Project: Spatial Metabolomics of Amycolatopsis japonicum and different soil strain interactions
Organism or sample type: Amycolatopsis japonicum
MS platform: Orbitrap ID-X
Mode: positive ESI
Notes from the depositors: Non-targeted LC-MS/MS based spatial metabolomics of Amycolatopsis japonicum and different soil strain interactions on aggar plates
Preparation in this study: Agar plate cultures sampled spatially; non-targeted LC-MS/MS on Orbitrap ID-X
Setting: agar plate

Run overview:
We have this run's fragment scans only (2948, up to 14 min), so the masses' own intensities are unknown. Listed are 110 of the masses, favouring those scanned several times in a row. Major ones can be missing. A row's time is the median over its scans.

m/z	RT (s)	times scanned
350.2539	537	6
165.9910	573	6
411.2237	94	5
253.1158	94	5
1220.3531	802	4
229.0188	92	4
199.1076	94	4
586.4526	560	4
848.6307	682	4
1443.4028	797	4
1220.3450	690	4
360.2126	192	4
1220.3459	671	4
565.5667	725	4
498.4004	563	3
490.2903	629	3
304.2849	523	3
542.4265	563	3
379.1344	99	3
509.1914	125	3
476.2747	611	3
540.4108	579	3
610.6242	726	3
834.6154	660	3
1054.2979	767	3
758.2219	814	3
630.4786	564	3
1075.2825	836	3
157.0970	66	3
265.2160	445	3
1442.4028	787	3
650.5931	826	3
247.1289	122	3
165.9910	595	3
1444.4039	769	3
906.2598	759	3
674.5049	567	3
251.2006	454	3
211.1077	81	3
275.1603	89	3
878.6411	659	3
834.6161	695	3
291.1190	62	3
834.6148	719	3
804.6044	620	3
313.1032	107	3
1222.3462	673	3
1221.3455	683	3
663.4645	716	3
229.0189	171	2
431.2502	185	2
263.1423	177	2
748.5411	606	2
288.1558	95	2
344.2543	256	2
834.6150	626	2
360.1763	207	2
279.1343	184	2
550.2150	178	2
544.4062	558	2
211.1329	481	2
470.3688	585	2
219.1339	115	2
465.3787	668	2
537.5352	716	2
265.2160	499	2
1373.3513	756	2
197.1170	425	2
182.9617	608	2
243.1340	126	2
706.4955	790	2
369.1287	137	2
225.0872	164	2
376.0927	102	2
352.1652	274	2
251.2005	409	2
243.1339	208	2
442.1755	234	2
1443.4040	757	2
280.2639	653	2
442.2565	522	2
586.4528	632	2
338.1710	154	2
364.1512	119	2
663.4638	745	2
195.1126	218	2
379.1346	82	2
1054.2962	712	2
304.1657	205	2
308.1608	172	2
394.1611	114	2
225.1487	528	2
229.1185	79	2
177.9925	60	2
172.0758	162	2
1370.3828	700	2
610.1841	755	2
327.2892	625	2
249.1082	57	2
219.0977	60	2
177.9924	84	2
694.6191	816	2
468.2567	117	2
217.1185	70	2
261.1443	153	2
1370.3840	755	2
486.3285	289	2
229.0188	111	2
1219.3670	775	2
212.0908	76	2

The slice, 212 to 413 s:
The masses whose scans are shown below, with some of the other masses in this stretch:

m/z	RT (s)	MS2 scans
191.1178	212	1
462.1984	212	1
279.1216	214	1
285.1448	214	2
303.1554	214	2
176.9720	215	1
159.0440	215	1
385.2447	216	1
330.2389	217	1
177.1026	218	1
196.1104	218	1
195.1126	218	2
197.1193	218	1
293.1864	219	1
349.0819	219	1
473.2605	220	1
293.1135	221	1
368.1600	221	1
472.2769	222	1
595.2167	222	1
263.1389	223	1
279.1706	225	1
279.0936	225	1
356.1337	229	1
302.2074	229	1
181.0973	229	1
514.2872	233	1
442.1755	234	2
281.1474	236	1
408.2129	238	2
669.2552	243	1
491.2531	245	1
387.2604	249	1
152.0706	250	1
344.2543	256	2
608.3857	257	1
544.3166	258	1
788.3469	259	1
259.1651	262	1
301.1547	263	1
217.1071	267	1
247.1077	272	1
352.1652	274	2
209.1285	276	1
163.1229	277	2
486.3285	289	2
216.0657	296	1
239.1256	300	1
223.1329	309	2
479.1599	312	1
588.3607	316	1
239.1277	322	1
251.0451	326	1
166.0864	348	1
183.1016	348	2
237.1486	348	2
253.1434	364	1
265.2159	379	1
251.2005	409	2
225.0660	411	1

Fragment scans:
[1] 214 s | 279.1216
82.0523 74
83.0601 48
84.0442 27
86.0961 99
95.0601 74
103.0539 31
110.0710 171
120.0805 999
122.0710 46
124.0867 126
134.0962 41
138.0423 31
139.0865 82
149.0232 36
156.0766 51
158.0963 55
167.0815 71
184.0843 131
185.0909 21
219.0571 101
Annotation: Fragments with one fitting formula: 158.0963 C11H12N+, 156.0766 C6H10N3O2+, 139.0865 C7H11N2O+, 124.0867 C6H10N3+, 120.0805 C8H10N+, 110.0710 C5H8N3+, 95.0601 C5H7N2+, 86.0961 C5H12N+. Commonly read as 120.0805 (phenylalanine immonium), 110.0710 (histidine immonium), though other structures fit.

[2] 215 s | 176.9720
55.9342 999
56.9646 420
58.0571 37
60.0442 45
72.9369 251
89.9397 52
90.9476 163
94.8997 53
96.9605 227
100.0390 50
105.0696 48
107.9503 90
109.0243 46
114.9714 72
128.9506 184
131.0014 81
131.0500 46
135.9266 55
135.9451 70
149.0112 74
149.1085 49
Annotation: Reads as inorganic or metal-containing ion. (p = 0.80)

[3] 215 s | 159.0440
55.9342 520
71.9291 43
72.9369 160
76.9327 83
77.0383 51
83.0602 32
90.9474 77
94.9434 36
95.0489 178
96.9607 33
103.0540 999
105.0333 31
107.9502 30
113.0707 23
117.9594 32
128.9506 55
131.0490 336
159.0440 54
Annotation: Ion C10H7O2+, likely [M+H]+ of C10H6O2; structure open. (p = 0.75).
Peak assignments:
- 159.0440 = C10H7O2+ precursor
- 131.0490 = C9H7O+ loss of CO
- 103.0540 = C8H7+ loss of C2O2
- 77.0383 = C6H5+ loss of C4H2O2
Candidates for C10H6O2 [M+H]+, with the chance of each:
- 1,2-Naphthoquinone, O=C1C=Cc2ccccc2C1=O: 21%
- 1,4-Naphthoquinone, O=C1C=CC(=O)c2ccccc21: 18%
- azulene-1,8-dione, O=C1C=Cc2ccccc(=O)c21: 8%
- azulene-1,7-dione, O=C1C=Cc2cccc(=O)cc21: 6%
- azulene-1,5-dione, O=C1C=Cc2cc(=O)cccc21: 5%
- not listed: 42%

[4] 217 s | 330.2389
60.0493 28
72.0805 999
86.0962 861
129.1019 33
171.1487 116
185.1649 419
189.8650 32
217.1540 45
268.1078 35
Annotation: Ion C16H32N3O4+, likely [M+H]+ of C16H31N3O4; structure open. (p = 0.96).
Peak assignments:
- 217.1540 = C10H21N2O3+ loss of C6H11NO
- 185.1649 = C10H21N2O+ loss of C6H11NO3
- 171.1487 = C9H19N2O+ loss of C7H13NO3
- 86.0962 = C5H12N+
- 72.0805 = C4H10N+
Candidates for C16H31N3O4 [M+H]+, with the chance of each:
- Leu-Val-Val, CC(C)CC(N)C(=O)NC(C(=O)NC(C(=O)O)C(C)C)C(C)C: 11%
- Ile-Val-Val, CCC(C)C(N)C(=O)NC(C(=O)NC(C(=O)O)C(C)C)C(C)C: 5%
- Val-Ile-Val, CCC(C)C(NC(=O)C(N)C(C)C)C(=O)NC(C(=O)O)C(C)C: 5%
- Val-Leu-Val, CC(C)CC(NC(=O)C(N)C(C)C)C(=O)NC(C(=O)O)C(C)C: 3%
- not listed: 76%

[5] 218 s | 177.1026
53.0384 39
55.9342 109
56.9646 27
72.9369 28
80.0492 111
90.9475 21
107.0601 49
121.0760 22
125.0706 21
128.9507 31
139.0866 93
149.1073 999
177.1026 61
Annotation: Ion formula probably C10H13N2O+. (p = 0.73).
Peak assignments:
- 177.1026 = C10H13N2O+ precursor
- 149.1073 = C9H13N2+ loss of CO
- 139.0866 = C7H11N2O+ loss of C3H2
- 107.0601 = C6H7N2+ loss of C4H6O
- 80.0492 = C5H6N+ loss of C5H7NO

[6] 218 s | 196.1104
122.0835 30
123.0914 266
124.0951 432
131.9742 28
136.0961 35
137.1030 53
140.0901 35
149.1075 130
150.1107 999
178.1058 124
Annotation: Not annotated.

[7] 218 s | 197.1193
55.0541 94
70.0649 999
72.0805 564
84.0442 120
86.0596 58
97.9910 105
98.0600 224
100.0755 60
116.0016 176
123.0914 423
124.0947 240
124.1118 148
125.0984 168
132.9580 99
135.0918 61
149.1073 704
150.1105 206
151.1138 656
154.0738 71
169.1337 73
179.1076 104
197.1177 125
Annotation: Ion formula probably C10H15N2O2+. The selected precursor is its M+2 isotope peak. (p = 0.66)

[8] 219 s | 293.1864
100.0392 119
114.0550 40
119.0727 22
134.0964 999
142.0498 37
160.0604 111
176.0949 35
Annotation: Ion formula probably C16H25N2O3+. (p = 0.58).
Peak assignments:
- 134.0964 = C9H12N+ loss of C7H13NO3
- 100.0392 = C4H6NO2+ loss of C12H19NO

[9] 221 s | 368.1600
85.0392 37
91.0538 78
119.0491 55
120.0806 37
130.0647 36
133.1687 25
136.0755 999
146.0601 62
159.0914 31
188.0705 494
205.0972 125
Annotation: Likely YW dipeptide, NC(Cc1ccc(O)cc1)C(=O)NC(Cc1c[nH]c2ccccc12)C(=O)O or a close isomer (C20H21N3O4, [M+H]+). (p = 0.75). Likely class: Carboxylic acids and derivatives.
Peak assignments:
- 205.0972 = C11H13N2O2+ loss of C9H9NO2
- 188.0705 = C11H10NO2+ loss of C9H12N2O2
- 146.0601 = C9H8NO+
- 136.0755 = C8H10NO+
- 119.0491 = C8H7O+
- 91.0538 = C7H7+

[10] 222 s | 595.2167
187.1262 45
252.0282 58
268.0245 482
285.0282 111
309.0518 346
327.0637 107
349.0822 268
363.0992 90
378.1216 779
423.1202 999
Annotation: Tentative formulas, best first: C31H32N4NaO7+, score 0.10.

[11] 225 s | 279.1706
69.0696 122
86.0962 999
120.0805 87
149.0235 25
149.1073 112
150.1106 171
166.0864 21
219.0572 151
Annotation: [M+H]+ of C15H22N2O3; a weak lead is H-Ile-Phe, CCC(C)C(N)C(=O)NC(Cc1ccccc1)C(=O)O or something close to it. (p = 0.66). Likely class: Carboxylic acids and derivatives.
Peak assignments:
- 149.1073 = C9H13N2+ loss of C6H10O3
- 120.0805 = C8H10N+ loss of C7H13NO3
- 86.0962 = C5H12N+ loss of C10H11NO3
- 69.0696 = C5H9+
Candidates for C15H22N2O3 [M+H]+, with the chance of each:
- H-Ile-Phe, CCC(C)C(N)C(=O)NC(Cc1ccccc1)C(=O)O: 37%
- not listed: 63%

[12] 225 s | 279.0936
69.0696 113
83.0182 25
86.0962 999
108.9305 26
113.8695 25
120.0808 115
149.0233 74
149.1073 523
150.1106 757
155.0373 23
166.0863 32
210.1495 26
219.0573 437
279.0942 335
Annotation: Fragments with one fitting formula: 149.1073 C9H13N2+, 120.0808 C8H10N+, 86.0962 C5H12N+, 69.0696 C5H9+. Commonly read as 86.0962 (leucine or isoleucine immonium), though other structures fit.

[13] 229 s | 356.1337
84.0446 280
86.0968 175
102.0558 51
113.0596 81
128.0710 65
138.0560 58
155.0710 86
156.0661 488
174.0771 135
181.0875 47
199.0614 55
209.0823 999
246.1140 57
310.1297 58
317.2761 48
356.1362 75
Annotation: Ion C16H22NO8+, likely [M+H]+ of C16H21NO8; structure open. (p = 0.85). Likely class: Carboxylic acids and derivatives. This scan alone may not settle the call.
Peak assignments:
- 356.1362 = C16H22NO8+ precursor
- 209.0823 = C14H11NO+•
- 156.0661 = C7H10NO3+
- 155.0710 = C8H11O3+
- 128.0710 = C6H10NO2+
- 113.0596 = C6H9O2+
- 86.0968 = C5H12N+
- 84.0446 = C4H6NO+

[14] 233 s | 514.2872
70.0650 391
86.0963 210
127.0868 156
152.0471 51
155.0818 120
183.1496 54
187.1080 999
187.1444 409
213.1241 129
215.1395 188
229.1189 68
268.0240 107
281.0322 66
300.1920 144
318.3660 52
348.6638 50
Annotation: Ion C23H40N5O8+, likely [M+H]+ of C23H39N5O8; structure open. (p = 0.92). Likely class: Polypeptides. This scan alone may not settle the call.
Peak assignments:
- 300.1920 = C14H26N3O4+
- 215.1395 = C10H19N2O3+
- 187.1444 = C9H19N2O2+
- 187.1080 = C8H15N2O3+
- 183.1496 = C10H19N2O+
- 155.0818 = C7H11N2O2+
- 127.0868 = C6H11N2O+
- 86.0963 = C5H12N+
- 70.0650 = C4H8N+

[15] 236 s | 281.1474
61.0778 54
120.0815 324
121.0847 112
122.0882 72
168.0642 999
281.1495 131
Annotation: Ion formula probably C12H22N2NaO4+. This scan alone may not settle the call. (p = 0.74).
Peak assignments:
- 281.1495 = C12H22N2NaO4+ precursor
- 168.0642 = C8H10NO3+
- 120.0815 = C8H10N+

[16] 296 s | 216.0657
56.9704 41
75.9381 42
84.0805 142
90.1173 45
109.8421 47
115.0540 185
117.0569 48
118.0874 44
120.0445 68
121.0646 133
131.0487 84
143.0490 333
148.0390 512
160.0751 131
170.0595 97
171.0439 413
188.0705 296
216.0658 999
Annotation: Ion C12H10NO3+, likely [M+H]+ of C12H9NO3; structure open. (p = 0.86).
Peak assignments:
- 216.0658 = C12H10NO3+ precursor
- 188.0705 = C11H10NO2+ loss of CO
- 171.0439 = C11H7O2+ loss of CH3NO
- 170.0595 = C11H8NO+ loss of CH2O2
- 160.0751 = C10H10NO+ loss of C2O2
- 148.0390 = C8H6NO2+ loss of C4H4O
- 143.0490 = C10H7O+ loss of C2H3NO2
- 131.0487 = C9H7O+ loss of C3H3NO2
- 120.0445 = C7H6NO+ loss of C5H4O2
- 115.0540 = C9H7+ loss of C3H3NO3

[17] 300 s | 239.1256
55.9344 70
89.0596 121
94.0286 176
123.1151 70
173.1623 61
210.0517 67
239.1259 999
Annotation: Composition C11H20NaO4+; not identified further. Another ion of the same compound would help confirm this.

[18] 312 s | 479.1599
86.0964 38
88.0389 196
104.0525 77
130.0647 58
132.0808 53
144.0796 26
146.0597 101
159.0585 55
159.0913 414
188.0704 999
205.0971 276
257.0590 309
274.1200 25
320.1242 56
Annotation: Ion C21H27N4O7S+, likely [M+H]+ of C21H26N4O7S; structure open. (p = 0.99). Likely class: Polypeptides.
Peak assignments:
- 320.1242 = C15H18N3O5+ loss of C6H9NO2S
- 205.0971 = C11H13N2O2+
- 188.0704 = C11H10NO2+
- 159.0913 = C10H11N2+
- 159.0585 = C6H11N2OS+
- 146.0597 = C9H8NO+
- 132.0808 = C9H10N+
- 130.0647 = C9H8N+
- 104.0525 = C4H10NS+
- 88.0389 = C3H6NO2+
Candidates for C21H26N4O7S [M+H]+, with the chance of each:
- CSCCC(NC=O)C(=O)NC(CC(=O)O)C(=O)NC(Cc1c[nH]c2ccccc12)C(=O)O (in silico): 22%
- not listed: 78%

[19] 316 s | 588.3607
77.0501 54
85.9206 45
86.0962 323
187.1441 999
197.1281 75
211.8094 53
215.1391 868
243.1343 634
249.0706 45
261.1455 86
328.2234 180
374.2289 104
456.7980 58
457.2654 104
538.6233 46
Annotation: Ion C27H50N5O9+, likely [M+H]+ of C27H49N5O9; structure open. (p = 0.97).
Peak assignments:
- 457.2654 = C21H37N4O7+ loss of C6H13NO2
- 328.2234 = C16H30N3O4+
- 249.0706 = C8H13N2O7+
- 243.1343 = C11H19N2O4+
- 215.1391 = C10H19N2O3+
- 197.1281 = C10H17N2O2+
- 187.1441 = C9H19N2O2+
- 86.0962 = C5H12N+

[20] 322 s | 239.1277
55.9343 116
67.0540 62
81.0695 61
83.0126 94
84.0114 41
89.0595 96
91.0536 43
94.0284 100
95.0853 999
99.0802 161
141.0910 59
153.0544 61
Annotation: Ion C13H19O4+, likely [M+H]+ of C13H18O4; structure open. (p = 0.97).
Peak assignments:
- 153.0544 = C8H9O3+ loss of C5H10O
- 141.0910 = C8H13O2+ loss of C5H6O2
- 99.0802 = C6H11O+ loss of C7H8O3
- 95.0853 = C7H11+ loss of C6H8O4
- 91.0536 = C7H7+ loss of C6H12O4
- 89.0595 = C4H9O2+ loss of C9H10O2
- 83.0126 = C4H3O2+ loss of C9H16O2
- 81.0695 = C6H9+ loss of C7H10O4
- 67.0540 = C5H7+ loss of C8H12O4

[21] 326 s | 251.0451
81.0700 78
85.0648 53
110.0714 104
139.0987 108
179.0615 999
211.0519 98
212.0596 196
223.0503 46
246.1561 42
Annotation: Ion formula probably C14H7N2O3+.

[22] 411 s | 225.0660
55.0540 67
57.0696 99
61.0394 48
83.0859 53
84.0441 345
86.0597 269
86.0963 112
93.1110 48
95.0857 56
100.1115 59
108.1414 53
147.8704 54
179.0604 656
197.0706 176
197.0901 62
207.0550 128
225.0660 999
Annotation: [M+H]+ of C13H8N2O2; best candidate, uncertain: phenazine-1-carboxylic acid, O=C(O)c1cccc2nc3ccccc3nc12. The call may need more than this one scan. (p = 0.63).
Peak assignments:
- 225.0660 = C13H9N2O2+ precursor
- 207.0550 = C13H7N2O+ loss of H2O
- 197.0706 = C12H9N2O+ loss of CO
- 179.0604 = C12H7N2+ loss of CH2O2
Candidates for C13H8N2O2 [M+H]+, with the chance of each:
- phenazine-1-carboxylic acid, O=C(O)c1cccc2nc3ccccc3nc12: 63%
- not listed: 37%

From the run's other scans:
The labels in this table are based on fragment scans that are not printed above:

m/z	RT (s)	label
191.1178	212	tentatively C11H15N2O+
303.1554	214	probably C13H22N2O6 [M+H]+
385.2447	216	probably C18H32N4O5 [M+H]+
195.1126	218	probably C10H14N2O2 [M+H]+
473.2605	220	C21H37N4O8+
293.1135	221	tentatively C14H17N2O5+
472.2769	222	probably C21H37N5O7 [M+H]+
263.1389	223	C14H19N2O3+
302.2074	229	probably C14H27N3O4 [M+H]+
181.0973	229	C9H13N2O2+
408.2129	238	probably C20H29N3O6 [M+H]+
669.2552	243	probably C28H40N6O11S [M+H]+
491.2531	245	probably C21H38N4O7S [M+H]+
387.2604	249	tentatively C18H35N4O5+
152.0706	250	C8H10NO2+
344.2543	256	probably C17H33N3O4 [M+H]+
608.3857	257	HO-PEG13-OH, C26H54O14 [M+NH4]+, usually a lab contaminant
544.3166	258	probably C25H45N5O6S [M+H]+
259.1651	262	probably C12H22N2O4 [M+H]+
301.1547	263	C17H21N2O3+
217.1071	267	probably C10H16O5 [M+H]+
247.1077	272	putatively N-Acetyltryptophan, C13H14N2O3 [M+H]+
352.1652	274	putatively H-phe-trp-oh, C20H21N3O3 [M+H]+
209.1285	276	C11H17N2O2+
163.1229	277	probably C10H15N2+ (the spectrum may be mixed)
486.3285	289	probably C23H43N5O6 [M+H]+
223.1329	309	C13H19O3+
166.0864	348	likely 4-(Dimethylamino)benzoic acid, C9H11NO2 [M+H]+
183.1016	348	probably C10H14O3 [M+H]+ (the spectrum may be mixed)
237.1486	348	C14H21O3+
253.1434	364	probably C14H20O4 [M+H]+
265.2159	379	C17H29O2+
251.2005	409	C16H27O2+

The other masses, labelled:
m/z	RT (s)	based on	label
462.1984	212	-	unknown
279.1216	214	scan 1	unknown
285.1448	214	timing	probably [M+H-H2O]+ of the molecule that gives 303.1554 (C13H22N2O6)
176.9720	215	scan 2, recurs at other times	probably an inorganic or metal-containing ion (perhaps background, or a peak's tail)
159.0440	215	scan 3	probably C10H6O2 [M+H]+
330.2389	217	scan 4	probably C16H31N3O4 [M+H]+
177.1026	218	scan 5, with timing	probably [M+H-H2O]+ of the molecule that gives 195.1126 (C10H14N2O2)
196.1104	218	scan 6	unknown
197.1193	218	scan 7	perhaps an isotope peak of C10H15N2O2+
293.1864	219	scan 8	tentatively C16H25N2O3+
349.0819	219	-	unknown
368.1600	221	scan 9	likely YW dipeptide or an isomer, C20H21N3O4 [M+H]+
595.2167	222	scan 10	unknown
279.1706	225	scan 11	tentatively H-Ile-Phe or an isomer, C15H22N2O3 [M+H]+
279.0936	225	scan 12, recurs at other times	unknown (perhaps background, or a peak's tail)
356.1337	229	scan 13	probably C16H21NO8 [M+H]+
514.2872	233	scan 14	probably C23H39N5O8 [M+H]+
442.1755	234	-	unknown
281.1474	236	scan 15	tentatively C12H22N2NaO4+
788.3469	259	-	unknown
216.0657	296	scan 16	probably C12H9NO3 [M+H]+
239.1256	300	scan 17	probably C11H20NaO4+
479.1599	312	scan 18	probably C21H26N4O7S [M+H]+
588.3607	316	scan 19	probably C27H49N5O9 [M+H]+
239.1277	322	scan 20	probably C13H18O4 [M+H]+
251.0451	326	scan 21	tentatively C14H7N2O3+
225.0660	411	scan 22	tentatively phenazine-1-carboxylic acid, C13H8N2O2 [M+H]+

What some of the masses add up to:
- At 214 s, 2 masses probably come from one molecule, C13H22N2O6: 303.1554 [M+H]+ and 285.1448 [M+H-H2O]+.
- At 218 s, 2 masses probably come from one molecule, C10H14N2O2: 195.1126 [M+H]+ and 177.1026 [M+H-H2O]+.